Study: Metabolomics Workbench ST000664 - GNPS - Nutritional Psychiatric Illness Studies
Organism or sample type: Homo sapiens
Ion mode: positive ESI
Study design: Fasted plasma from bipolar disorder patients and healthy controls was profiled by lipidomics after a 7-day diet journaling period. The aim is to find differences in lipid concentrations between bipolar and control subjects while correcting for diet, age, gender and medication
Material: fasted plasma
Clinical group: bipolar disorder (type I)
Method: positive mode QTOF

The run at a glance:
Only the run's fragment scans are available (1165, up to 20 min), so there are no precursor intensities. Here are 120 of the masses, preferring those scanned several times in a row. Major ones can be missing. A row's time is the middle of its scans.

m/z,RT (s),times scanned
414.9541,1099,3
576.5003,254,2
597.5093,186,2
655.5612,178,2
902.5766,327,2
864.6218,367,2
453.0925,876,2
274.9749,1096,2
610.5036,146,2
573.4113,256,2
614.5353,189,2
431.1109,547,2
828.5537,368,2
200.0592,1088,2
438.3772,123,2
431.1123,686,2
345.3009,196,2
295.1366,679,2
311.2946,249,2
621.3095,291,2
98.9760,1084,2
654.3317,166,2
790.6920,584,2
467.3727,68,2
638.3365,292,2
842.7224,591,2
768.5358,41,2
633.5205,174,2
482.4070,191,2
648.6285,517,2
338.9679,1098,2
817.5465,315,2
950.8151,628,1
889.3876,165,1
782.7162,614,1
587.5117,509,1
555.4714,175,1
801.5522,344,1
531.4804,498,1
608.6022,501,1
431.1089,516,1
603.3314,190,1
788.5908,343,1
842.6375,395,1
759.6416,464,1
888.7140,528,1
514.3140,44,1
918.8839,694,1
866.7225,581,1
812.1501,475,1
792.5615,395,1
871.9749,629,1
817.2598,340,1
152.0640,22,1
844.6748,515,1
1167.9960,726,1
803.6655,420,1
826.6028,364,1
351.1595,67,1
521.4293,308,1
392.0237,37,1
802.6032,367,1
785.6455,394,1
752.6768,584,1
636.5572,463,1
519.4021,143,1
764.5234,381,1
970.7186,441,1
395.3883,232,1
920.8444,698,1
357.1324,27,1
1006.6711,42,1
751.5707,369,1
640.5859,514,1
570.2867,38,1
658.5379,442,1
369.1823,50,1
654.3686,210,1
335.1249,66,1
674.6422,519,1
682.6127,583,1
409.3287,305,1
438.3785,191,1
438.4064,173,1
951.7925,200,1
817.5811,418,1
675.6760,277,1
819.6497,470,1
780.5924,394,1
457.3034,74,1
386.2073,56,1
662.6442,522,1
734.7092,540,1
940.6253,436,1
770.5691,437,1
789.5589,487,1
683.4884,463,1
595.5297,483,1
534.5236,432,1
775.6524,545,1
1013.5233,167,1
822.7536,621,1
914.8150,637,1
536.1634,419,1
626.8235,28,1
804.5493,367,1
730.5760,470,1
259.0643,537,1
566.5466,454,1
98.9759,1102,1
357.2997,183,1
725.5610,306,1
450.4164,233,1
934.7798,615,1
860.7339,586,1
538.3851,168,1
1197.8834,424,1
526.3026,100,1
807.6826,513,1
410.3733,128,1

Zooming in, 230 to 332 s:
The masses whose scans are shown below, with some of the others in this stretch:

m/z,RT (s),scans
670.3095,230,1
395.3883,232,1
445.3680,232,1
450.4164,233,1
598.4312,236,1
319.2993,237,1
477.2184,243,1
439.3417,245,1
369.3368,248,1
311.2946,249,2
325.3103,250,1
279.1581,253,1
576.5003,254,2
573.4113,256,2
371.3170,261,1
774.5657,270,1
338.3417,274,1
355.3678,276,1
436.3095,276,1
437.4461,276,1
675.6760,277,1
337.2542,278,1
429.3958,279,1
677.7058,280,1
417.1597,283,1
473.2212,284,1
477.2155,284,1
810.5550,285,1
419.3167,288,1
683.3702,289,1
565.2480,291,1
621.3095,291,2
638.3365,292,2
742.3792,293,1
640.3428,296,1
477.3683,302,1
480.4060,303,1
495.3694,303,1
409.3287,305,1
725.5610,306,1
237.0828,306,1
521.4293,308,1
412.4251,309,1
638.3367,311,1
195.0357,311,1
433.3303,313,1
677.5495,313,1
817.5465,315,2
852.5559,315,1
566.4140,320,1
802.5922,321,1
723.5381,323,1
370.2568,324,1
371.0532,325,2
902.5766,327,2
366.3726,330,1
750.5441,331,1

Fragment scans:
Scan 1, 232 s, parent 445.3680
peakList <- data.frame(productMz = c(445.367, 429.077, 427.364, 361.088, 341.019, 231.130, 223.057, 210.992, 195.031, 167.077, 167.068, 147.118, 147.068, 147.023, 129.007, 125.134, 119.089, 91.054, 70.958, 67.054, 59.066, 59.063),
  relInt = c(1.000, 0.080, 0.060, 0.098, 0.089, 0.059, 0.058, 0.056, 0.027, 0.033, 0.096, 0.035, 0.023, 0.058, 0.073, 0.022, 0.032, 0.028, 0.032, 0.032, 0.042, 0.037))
The ion is C29H49O3+. A better scan would help confirm this.

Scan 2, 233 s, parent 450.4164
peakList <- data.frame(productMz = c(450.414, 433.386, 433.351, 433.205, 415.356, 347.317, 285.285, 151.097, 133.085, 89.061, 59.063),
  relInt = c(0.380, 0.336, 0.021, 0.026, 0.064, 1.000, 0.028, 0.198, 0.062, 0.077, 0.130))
Likely formula C25H52O5 ([M+NH4]+, ion C25H56NO5+). A better scan would help confirm this.
Peaks: 151.097 = C6H15O4+ | 347.317 = C20H43O4+ | 450.414 = C25H56NO5+ (precursor)

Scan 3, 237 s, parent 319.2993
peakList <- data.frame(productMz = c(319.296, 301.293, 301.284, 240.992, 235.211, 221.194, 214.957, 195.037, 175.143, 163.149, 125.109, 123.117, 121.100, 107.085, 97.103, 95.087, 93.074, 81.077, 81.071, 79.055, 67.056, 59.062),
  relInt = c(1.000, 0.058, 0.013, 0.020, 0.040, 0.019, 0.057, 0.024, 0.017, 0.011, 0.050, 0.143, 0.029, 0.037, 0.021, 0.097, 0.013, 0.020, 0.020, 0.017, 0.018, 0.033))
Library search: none. No confident formula. Low-mass fragments fit 163.149 C12H19+, 123.117 C9H15+, 81.071 C6H9+, 79.055 C6H7+.

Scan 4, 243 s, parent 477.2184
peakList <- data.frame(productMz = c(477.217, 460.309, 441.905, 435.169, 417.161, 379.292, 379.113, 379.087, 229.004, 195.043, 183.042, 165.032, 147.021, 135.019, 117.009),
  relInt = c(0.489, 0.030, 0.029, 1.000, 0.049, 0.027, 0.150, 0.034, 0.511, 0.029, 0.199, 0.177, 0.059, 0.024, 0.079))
Ion formula probably C22H39O7P2+.
Peaks: 147.021 = C5H8O3P+ | 165.032 = C5H10O4P+ | 417.161 = C19H31O6P2+ | 435.169 = C19H33O7P2+ | 477.217 = C22H39O7P2+ (precursor)

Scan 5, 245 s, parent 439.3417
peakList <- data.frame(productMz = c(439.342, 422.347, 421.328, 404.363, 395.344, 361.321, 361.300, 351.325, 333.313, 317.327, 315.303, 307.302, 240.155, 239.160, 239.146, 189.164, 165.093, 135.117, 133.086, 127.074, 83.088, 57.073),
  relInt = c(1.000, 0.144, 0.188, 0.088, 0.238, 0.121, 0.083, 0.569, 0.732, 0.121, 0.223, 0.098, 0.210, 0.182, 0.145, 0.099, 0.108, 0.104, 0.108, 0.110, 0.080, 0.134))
The ion is C26H47O5+. A better scan would help confirm this.

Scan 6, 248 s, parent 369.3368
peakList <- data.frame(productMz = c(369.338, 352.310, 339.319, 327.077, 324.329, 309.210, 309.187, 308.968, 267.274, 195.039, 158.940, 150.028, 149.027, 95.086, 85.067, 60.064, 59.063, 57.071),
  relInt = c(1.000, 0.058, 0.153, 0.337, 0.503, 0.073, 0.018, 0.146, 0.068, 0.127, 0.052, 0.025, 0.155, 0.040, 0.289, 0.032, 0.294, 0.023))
Ion formula probably C23H45O3+. Another ion of the same compound would help confirm this.

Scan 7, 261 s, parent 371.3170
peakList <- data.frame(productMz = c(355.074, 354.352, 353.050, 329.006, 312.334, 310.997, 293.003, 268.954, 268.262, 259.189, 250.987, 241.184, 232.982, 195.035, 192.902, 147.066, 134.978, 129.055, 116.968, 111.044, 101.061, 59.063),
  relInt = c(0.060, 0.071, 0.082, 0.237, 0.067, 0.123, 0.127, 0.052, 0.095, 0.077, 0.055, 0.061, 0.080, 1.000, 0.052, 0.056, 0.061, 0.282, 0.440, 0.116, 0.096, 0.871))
The ion is C22H43O4+. A better scan would help confirm this. Some main peaks are unassigned, so the spectrum may be mixed.

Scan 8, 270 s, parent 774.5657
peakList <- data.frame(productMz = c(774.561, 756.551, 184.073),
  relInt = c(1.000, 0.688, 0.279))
Likely the lipid PC 34:2;O (C42H80NO9P, [M+H]+).
Peaks: 184.073 = C5H15NO4P+ | 756.551 = C42H79NO8P+ | 774.561 = C42H81NO9P+ (precursor)

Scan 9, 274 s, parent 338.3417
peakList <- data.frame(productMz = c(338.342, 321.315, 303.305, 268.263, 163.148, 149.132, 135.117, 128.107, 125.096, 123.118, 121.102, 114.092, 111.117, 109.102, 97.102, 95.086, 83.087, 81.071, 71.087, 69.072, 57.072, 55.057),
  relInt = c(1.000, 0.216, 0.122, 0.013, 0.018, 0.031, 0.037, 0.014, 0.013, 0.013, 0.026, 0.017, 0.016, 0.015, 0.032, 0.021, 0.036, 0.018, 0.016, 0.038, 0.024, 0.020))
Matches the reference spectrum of FA 22:1 amide: C22H43NO, ion [M+H]+.
Peaks: 81.071 = C6H9+ | 83.087 = C6H11+ | 95.086 = C7H11+ | 97.102 = C7H13+ | 109.102 = C8H13+ | 111.117 = C8H15+ | 114.092 = C6H12NO+ | 121.102 = C9H13+ | 123.118 = C9H15+ | 125.096 = C8H13O+ | 128.107 = C7H14NO+ | 135.117 = C10H15+ | 149.132 = C11H17+ | 163.148 = C12H19+ | 303.305 = C22H39+ | 321.315 = C22H41O+ | 338.342 = C22H44NO+ (precursor)

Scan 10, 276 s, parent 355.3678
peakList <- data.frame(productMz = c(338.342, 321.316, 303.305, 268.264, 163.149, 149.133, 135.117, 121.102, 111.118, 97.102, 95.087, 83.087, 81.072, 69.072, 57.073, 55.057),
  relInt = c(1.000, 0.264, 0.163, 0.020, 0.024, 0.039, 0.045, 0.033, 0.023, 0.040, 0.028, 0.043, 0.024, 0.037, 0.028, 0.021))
Appears at about the same time as scan 9, and together they fit one molecule, C22H43NO, as [M+H]+ there and [M+NH4]+ here. The ion is then C22H47N2O+.
Peaks: 135.117 = C10H15+ | 338.342 = C22H44NO+

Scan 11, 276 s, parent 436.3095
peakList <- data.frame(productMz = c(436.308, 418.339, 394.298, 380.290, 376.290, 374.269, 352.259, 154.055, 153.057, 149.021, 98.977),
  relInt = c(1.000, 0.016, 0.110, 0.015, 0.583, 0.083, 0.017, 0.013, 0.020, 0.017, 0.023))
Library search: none. No confident formula. Precursor loses C2H2O to 394.298, C2H4O2 to 376.290.

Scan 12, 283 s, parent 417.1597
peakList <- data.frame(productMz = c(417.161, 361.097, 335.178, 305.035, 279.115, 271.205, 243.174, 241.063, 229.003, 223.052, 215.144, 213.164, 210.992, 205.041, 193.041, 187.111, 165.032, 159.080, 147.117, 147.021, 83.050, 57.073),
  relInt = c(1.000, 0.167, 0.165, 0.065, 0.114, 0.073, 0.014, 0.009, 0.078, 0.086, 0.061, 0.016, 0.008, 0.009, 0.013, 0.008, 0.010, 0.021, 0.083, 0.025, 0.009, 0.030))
[M+H]+ of C19H30O6P2, probably CC(C)(C)c1ccc(OP2OCC3(COP(O)OC3)CO2)c(C(C)(C)C)c1.
Ranked candidates for C19H30O6P2 [M+H]+: CC(C)(C)c1ccc(OP2OCC3(COP(O)OC3)CO2)c(C(C)(C)C)c1, p=79% | none of these, p=21%
Peaks: 147.021 = C5H8O3P+ | 147.117 = C11H15+ | 159.080 = C11H11O+ | 187.111 = C13H15O+ | 210.992 = C5H9O5P2+ | 213.164 = C16H21+ | 215.144 = C15H19O+ | 223.052 = C11H12O3P+ | 229.003 = C5H11O6P2+ | 243.174 = C17H23O+ | 279.115 = C15H20O3P+ | 305.035 = C11H15O6P2+ | 335.178 = C19H28O3P+ | 361.097 = C15H23O6P2+ | 417.161 = C19H31O6P2+ (precursor)

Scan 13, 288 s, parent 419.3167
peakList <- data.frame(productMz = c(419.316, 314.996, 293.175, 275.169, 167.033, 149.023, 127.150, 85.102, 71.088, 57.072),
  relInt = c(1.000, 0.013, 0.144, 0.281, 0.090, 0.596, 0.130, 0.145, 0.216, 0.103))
Tentatively Diisononyl phthalate, CC(C)CCCCCCOC(=O)c1ccccc1C(=O)OCCCCCCC(C)C or a related isomer (C26H42O4, [M+H]+). Likely class: Benzene and substituted derivatives.
Peaks: 85.102 = C6H13+ | 149.023 = C8H5O3+ | 167.033 = C8H7O4+ | 293.175 = C17H25O4+ | 419.316 = C26H43O4+ (precursor)

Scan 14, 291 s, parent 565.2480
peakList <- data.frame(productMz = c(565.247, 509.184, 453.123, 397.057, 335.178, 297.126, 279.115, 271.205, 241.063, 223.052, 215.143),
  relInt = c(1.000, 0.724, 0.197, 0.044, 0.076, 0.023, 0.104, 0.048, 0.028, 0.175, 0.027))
Ion formula probably C29H43O7P2+.
Peaks: 223.052 = C11H12O3P+ | 271.205 = C19H27O+ | 279.115 = C15H20O3P+ | 453.123 = C21H27O7P2+ | 509.184 = C25H35O7P2+ | 565.247 = C29H43O7P2+ (precursor)

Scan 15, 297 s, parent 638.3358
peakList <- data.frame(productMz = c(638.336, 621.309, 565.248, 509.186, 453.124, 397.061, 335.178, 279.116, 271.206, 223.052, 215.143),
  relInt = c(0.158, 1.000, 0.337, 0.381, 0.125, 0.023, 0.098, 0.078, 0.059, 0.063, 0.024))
Ion formula probably C33H54NO7P2+.
Ranked candidates for C33H50O7P2 [M+NH4]+: CC(C)(C)c1ccc(OP2OCC3(CO2)COP(=O)(Oc2ccc(C(C)(C)C)cc2C(C)(C)C)OC3)c(C(C)(C)C)c1, p=39% | none of these, p=61%
Peaks: 223.052 = C11H12O3P+ | 271.206 = C19H27O+ | 453.124 = C21H27O7P2+ | 509.186 = C25H35O7P2+ | 565.248 = C29H43O7P2+ | 621.309 = C33H51O7P2+ | 638.336 = C33H54NO7P2+ (precursor)

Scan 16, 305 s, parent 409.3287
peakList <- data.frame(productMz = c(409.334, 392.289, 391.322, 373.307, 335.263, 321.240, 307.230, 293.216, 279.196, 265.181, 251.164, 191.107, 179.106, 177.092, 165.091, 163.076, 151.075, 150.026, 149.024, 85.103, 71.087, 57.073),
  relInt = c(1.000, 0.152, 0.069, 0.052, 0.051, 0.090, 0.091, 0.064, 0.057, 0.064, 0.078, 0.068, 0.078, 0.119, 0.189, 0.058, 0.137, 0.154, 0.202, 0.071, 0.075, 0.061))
Ion formula probably C25H45O4+. A better scan would help confirm this.

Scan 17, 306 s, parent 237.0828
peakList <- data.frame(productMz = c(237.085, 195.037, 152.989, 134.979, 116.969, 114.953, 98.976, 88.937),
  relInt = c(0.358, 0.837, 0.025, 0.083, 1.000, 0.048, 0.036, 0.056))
Likely inorganic or metal-containing ion.

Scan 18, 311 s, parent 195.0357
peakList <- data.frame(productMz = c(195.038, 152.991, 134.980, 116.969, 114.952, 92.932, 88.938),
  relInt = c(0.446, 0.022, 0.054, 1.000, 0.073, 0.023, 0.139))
Likely inorganic or metal-containing ion.

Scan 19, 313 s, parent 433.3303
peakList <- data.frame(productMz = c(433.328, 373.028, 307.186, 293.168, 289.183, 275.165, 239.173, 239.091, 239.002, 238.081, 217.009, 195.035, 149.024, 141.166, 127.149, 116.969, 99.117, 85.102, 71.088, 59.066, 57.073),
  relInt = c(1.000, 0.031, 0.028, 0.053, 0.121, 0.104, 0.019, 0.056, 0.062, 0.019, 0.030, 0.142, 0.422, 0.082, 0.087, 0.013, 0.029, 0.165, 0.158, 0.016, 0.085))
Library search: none. No confident formula. Low-mass fragments fit 127.149 C9H19+, 99.117 C7H15+, 85.102 C6H13+.

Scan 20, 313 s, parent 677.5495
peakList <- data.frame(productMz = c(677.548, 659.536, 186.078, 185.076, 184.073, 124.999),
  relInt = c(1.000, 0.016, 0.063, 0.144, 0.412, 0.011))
Likely the lipid SM 32:1;O2 (C37H75N2O6P, [M+H]+). What was isolated is the M+2 isotope of that ion.

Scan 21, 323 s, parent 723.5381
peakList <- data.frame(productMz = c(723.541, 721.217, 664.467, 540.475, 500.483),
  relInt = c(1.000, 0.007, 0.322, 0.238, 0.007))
Tentatively the lipid SM 34:2;O2 (C39H77N2O6P, [M+Na]+).
Peaks: 664.467 = C36H68NNaO6P+ | 723.541 = C39H77N2NaO6P+ (precursor)

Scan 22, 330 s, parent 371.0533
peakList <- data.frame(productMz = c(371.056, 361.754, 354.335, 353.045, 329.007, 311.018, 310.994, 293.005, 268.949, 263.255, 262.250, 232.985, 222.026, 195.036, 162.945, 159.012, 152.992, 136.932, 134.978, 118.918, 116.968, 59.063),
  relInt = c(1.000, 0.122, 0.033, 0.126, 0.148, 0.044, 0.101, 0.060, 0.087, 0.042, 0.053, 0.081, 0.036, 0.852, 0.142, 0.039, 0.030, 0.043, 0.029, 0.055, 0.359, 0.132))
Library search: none. No confident formula. Precursor loses H2O to 353.045, C3H6 to 329.007.

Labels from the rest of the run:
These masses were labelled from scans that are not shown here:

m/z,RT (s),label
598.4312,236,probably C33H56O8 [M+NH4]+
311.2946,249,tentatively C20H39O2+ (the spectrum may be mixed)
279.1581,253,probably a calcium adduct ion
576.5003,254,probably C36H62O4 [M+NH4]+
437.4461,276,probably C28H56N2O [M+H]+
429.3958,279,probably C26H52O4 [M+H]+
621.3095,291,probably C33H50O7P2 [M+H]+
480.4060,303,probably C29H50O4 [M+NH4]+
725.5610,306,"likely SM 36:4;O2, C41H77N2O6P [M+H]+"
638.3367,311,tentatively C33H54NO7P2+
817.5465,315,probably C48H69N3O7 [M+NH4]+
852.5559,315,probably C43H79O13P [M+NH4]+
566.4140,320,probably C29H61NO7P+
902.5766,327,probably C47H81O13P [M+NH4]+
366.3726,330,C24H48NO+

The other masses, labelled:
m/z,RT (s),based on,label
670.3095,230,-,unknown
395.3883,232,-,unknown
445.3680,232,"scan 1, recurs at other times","probably C29H49O3+ (perhaps background, or a peak's tail)"
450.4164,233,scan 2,probably C25H52O5 [M+NH4]+
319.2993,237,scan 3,unknown
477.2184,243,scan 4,tentatively C22H39O7P2+
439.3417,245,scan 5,probably C26H47O5+
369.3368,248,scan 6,tentatively C23H45O3+
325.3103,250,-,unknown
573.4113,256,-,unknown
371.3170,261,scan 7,probably C22H43O4+ (the spectrum may be mixed)
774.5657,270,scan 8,"likely PC 34:2;O, C42H80NO9P [M+H]+"
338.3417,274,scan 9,"putatively FA 22:1 amide, C22H43NO [M+H]+, usually a lab contaminant"
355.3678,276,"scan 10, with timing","probably [M+NH4]+ of the molecule that gives 338.3417 (putatively FA 22:1 amide), usually a lab contaminant"
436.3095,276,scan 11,unknown
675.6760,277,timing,"probably [2M+H]+ of the molecule that gives 338.3417 (putatively FA 22:1 amide), usually a lab contaminant"
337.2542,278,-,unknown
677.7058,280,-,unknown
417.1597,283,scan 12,"likely CC(C)(C)c1ccc(OP2OCC3(COP(O)OC3)CO2)c(C(C)(C)C)c1, C19H30O6P2 [M+H]+, usually a lab contaminant"
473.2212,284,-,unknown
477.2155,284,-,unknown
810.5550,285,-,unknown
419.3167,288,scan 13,"tentatively Diisononyl phthalate or an isomer, C26H42O4 [M+H]+, usually a lab contaminant"
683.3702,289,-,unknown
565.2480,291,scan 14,tentatively C29H43O7P2+
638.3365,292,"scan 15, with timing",probably [M+NH4]+ of the molecule that gives 621.3095 (C33H50O7P2)
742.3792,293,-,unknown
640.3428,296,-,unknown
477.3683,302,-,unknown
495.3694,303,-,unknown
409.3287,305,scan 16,tentatively C25H45O4+
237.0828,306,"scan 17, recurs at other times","probably an inorganic or metal-containing ion (perhaps background, or a peak's tail)"
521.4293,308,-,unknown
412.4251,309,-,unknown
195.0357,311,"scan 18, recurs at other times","probably an inorganic or metal-containing ion (perhaps background, or a peak's tail)"
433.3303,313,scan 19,unknown
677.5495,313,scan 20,perhaps an isotope peak of C37H76N2O6P+
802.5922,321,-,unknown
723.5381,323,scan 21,"tentatively SM 34:2;O2, C39H77N2O6P [M+Na]+"
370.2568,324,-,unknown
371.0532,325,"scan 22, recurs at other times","unknown (perhaps background, or a peak's tail)"
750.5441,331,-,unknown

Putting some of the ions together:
- At 274 s, 3 masses probably come from one molecule, putatively FA 22:1 amide (C22H43NO), usually a lab contaminant: 338.3417 [M+H]+, 355.3678 [M+NH4]+ and 675.6760 [2M+H]+.
- At 291 s, 2 masses probably come from one molecule, C33H50O7P2: 621.3095 [M+H]+ and 638.3365 [M+NH4]+.